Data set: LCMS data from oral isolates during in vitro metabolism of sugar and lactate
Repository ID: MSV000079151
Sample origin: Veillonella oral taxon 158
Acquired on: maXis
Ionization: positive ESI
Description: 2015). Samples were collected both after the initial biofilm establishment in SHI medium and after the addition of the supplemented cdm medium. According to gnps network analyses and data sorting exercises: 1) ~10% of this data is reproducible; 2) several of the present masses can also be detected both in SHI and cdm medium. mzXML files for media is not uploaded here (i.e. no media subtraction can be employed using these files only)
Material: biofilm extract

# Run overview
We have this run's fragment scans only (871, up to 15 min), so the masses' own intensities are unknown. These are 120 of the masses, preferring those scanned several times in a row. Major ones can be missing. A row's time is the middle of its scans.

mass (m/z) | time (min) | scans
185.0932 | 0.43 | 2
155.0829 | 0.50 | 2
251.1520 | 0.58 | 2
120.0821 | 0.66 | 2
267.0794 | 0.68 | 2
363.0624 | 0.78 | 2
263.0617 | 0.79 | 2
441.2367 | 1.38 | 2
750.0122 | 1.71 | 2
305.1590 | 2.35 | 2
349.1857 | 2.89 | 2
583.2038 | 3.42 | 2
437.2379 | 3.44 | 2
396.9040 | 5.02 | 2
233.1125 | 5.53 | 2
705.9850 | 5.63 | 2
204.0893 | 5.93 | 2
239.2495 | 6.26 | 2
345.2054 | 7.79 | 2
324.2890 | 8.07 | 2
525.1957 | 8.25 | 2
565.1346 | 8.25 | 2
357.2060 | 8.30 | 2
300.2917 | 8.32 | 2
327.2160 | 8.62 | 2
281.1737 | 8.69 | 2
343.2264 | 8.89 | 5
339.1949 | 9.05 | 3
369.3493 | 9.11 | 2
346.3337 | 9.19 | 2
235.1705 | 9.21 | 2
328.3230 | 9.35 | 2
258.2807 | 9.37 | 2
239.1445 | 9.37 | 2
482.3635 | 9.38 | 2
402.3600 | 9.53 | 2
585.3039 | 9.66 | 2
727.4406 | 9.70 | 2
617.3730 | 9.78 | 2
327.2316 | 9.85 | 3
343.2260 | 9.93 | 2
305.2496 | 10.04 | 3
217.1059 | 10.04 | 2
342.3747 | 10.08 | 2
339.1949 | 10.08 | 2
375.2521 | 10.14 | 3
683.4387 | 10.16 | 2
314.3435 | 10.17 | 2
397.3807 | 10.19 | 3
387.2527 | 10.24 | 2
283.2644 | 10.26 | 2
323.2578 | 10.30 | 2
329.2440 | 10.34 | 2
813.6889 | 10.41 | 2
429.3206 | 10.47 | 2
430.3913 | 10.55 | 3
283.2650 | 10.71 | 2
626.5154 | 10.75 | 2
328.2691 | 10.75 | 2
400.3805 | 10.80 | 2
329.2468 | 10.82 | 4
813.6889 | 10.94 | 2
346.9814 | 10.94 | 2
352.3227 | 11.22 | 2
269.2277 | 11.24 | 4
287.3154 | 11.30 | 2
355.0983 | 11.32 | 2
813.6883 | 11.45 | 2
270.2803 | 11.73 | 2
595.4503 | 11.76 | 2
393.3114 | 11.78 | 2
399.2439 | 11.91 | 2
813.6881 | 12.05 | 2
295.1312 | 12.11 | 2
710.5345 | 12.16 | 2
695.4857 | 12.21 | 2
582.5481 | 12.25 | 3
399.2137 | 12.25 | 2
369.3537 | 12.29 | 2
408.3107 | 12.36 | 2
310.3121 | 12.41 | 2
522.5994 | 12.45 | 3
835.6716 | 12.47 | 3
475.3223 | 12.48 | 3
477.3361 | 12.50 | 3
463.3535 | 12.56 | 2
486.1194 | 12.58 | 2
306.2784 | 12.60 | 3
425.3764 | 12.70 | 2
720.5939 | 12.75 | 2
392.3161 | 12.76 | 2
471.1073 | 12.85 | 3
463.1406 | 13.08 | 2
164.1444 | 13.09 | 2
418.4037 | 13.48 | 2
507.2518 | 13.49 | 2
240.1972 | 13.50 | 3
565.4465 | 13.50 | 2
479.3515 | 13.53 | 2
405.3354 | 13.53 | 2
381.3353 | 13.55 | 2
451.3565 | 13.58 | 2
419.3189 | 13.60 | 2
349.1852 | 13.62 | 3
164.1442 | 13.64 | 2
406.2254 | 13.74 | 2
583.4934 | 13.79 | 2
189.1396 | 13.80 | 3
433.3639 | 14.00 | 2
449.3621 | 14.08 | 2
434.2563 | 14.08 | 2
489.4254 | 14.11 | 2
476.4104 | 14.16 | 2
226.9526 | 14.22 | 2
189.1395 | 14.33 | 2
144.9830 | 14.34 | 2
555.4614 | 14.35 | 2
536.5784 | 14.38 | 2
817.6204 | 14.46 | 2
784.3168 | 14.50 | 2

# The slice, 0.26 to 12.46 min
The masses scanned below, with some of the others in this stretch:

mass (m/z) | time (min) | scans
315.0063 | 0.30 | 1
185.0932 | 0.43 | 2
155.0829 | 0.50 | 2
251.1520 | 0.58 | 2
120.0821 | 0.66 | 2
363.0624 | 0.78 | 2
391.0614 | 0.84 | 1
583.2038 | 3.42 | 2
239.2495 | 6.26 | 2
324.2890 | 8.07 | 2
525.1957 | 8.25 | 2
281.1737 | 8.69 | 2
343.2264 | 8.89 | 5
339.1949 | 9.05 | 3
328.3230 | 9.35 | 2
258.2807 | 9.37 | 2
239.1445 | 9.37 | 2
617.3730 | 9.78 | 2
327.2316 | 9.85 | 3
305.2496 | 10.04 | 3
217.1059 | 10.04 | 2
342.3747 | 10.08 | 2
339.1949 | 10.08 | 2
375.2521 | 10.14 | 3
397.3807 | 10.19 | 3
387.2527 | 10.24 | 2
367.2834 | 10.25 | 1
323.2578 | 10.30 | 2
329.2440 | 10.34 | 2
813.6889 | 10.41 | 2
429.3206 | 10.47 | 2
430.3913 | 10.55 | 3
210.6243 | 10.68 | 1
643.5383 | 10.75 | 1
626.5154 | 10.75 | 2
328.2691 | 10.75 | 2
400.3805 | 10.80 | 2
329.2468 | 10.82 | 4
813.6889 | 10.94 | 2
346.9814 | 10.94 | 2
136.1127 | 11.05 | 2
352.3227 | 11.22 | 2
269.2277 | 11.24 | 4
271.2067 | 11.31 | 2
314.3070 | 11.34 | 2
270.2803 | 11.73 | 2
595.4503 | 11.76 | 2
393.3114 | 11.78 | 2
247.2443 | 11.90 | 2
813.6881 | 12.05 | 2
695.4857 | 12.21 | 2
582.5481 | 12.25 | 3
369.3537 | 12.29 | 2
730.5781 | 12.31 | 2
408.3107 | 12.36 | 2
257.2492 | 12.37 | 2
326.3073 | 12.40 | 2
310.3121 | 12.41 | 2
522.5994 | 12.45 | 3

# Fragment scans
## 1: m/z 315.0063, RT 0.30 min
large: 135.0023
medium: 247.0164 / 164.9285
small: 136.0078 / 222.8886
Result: Tentative formulas, best first: C7H12N2O8PS+ 0.10. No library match.

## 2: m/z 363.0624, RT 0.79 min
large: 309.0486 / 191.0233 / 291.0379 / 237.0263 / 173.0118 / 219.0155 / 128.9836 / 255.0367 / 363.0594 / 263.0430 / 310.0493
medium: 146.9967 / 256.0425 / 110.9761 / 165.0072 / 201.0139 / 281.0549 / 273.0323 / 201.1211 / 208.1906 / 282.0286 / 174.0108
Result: Reads as metal adduct ion. A better scan would help confirm this. Estimated probability 0.74.

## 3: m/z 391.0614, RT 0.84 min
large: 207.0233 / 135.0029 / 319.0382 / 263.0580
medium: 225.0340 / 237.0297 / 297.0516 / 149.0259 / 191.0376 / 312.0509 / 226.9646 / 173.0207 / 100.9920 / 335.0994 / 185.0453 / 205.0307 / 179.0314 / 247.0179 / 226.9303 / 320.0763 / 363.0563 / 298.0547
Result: Tentative formulas, best first: C17H15N2O7S+ 0.14. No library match.

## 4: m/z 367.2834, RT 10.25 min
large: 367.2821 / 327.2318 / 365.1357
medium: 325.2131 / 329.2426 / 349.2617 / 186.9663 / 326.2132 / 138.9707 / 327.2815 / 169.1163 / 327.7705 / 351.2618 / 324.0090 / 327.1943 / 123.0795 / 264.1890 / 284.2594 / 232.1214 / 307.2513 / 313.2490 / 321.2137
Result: Losses from the precursor: 3 H2O to 313.2490. No confident formula. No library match.

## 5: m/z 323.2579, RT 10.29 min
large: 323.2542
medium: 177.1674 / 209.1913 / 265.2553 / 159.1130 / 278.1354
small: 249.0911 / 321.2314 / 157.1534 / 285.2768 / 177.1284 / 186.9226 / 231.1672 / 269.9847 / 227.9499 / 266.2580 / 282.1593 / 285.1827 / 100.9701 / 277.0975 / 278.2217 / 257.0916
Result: Ion formula probably C20H35O3+. A better scan would help confirm this.

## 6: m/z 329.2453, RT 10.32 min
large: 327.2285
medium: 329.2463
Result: Tentative formulas, best first: C17H33N2O4+ 0.19. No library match.

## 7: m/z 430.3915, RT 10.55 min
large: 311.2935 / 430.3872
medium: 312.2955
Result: Ion formula probably C25H52NO4+. A better scan would help confirm this. Estimated probability 0.69.
Peaks:
- 430.3872 = precursor
- 311.2935 = C20H39O2+ (loss of C5H13NO2)

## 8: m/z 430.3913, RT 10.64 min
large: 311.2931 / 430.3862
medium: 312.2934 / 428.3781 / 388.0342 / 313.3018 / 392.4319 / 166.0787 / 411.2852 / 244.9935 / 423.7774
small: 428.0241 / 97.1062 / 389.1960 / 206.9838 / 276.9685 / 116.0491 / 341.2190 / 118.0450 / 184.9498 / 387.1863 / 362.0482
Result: Ion formula probably C25H52NO4+.

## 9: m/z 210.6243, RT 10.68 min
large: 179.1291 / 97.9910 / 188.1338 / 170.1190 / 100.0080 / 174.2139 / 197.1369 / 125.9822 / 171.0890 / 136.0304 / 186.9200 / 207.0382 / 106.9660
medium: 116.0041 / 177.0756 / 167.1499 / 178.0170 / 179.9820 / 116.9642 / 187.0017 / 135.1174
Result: No confident formula. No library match.

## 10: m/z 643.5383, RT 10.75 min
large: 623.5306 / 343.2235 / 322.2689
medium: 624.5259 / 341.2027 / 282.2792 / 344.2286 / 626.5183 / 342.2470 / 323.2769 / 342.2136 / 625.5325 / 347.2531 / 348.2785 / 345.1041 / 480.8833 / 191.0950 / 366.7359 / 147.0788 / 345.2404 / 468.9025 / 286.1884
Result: Losses from the precursor: HF to 623.5306. No confident formula. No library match.

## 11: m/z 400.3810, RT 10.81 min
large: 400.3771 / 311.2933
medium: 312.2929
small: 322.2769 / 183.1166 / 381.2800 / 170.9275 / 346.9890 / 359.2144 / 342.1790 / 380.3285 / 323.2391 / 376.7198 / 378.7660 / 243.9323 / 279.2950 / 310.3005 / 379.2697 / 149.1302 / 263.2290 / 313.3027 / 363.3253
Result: Ion formula probably C24H50NO3+. A better scan would help confirm this.

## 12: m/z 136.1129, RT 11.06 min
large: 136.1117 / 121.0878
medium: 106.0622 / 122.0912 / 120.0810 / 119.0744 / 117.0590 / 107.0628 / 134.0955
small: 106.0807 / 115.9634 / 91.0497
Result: The ion is C9H14N+. A better scan would help confirm this. Estimated probability 0.98.
Peaks:
- 136.1117 = precursor
- 120.0810 = C8H10N+ (loss of CH4)

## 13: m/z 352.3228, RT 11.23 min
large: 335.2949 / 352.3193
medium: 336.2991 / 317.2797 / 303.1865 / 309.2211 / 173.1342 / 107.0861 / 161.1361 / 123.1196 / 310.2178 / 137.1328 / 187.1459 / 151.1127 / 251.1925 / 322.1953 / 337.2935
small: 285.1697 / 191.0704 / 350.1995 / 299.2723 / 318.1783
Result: Ion formula probably C22H42NO2+. Estimated probability 0.69.
Peaks:
- 352.3193 = precursor
- 335.2949 = C22H39O2+ (loss of NH3)
- 317.2797 = C22H37O+ (loss of H2O + NH3)
- 299.2723 = C22H35+ (loss of 2 H2O + NH3)
- 187.1459 = C14H19+
- 151.1127 = C10H15O+
- 137.1328 = C10H17+
- 107.0861 = C8H11+

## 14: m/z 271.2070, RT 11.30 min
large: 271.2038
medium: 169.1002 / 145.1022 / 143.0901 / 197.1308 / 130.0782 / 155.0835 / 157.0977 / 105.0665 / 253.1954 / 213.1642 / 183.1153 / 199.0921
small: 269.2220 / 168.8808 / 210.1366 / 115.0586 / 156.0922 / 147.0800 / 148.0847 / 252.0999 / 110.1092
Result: Ion formula probably C19H27O+.

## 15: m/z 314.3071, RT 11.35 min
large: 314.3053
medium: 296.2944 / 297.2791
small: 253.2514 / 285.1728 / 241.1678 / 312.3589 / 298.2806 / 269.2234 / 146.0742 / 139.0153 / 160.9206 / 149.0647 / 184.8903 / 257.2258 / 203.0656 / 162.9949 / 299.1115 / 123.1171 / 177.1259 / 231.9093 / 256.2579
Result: The ion is C19H40NO2+.

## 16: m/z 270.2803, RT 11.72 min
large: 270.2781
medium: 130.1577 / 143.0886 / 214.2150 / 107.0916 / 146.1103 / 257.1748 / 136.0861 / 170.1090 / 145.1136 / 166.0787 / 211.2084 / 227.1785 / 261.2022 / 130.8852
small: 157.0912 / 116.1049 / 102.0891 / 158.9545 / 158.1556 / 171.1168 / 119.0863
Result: Ion formula probably C17H36NO+.

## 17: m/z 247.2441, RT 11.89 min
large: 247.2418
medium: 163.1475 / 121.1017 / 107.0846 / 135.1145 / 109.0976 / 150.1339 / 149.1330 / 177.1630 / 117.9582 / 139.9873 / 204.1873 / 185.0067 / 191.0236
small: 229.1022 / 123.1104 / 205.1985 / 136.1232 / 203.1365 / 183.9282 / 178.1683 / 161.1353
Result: Ion formula probably C18H31+.

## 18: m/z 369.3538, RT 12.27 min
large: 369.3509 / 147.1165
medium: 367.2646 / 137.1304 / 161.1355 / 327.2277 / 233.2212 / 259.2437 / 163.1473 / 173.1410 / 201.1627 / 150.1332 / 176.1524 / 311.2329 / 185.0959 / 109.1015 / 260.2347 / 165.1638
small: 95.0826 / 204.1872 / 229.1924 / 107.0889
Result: The ion is C27H45+. A better scan would help confirm this.

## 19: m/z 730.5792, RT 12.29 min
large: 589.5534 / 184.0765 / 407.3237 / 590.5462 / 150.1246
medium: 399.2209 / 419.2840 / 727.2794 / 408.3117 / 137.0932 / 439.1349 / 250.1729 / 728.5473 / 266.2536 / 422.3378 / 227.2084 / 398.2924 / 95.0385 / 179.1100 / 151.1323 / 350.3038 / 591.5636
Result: Ion formula probably C41H81NO7P+.

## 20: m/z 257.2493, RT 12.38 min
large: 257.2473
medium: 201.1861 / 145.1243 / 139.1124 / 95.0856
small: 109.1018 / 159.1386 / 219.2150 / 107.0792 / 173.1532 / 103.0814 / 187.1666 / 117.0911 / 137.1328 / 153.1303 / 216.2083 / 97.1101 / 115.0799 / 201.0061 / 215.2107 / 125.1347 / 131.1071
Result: The ion is C16H33O2+.

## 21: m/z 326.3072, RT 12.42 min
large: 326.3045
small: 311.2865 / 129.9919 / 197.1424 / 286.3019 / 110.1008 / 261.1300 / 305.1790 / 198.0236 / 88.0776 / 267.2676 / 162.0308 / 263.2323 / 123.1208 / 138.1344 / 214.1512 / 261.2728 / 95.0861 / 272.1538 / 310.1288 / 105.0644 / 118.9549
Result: Ion formula probably C20H40NO2+.

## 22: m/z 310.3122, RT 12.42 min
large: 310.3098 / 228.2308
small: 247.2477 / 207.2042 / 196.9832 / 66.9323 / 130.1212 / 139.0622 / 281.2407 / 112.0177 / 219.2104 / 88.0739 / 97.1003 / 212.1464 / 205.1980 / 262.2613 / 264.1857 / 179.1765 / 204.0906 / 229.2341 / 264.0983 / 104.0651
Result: Ion C20H40NO+, likely [M+H]+ of C20H39NO; structure open.

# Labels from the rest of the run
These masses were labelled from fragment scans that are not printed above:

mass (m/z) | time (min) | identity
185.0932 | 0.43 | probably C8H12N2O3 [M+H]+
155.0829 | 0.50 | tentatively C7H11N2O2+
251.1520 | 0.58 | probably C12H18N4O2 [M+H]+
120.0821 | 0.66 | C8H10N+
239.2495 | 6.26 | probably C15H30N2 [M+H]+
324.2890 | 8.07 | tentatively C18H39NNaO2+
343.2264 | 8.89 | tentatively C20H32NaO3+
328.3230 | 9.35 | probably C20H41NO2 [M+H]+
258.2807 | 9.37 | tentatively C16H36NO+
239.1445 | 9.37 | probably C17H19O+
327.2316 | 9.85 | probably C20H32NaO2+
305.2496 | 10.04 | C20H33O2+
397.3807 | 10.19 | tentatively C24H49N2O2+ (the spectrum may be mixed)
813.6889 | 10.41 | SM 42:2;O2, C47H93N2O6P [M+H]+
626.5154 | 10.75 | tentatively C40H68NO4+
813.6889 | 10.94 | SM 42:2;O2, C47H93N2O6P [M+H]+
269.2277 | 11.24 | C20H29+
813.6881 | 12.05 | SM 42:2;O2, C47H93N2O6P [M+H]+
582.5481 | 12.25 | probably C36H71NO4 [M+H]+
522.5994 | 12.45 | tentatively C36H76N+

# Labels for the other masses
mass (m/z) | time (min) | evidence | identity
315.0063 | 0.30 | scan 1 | not assigned
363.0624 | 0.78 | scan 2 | probably a metal adduct ion
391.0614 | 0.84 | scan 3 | not assigned
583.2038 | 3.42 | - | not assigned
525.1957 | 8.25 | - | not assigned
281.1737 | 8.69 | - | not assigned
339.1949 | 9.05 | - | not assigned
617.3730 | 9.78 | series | probably an ethoxylated polymer, in a series 44.026 Da apart in neutral mass
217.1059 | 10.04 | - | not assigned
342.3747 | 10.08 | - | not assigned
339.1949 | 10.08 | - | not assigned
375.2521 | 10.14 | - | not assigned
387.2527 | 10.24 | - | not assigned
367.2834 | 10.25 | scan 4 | not assigned
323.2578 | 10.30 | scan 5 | tentatively C20H35O3+
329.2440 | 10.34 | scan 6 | not assigned
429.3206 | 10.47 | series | probably an ethoxylated polymer, in a series 44.026 Da apart in neutral mass
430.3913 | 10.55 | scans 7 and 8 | tentatively C25H52NO4+
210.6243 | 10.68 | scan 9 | not assigned
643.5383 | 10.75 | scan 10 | not assigned
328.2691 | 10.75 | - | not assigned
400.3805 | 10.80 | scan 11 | tentatively C24H50NO3+
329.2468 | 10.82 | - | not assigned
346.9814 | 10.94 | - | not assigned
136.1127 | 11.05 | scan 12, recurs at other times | probably C9H14N+ (perhaps background, or a peak's tail)
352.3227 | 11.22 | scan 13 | tentatively C22H42NO2+
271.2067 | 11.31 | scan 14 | tentatively C19H27O+
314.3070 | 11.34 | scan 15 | probably C19H40NO2+
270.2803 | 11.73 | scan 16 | tentatively C17H36NO+
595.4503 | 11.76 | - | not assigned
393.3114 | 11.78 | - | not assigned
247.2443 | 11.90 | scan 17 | tentatively C18H31+
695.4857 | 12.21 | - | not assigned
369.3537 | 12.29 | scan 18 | probably C27H45+
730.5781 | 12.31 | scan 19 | tentatively C41H81NO7P+
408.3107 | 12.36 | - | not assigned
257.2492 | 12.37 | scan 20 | probably C16H33O2+
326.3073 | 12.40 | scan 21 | tentatively C20H40NO2+
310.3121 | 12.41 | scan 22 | probably C20H39NO [M+H]+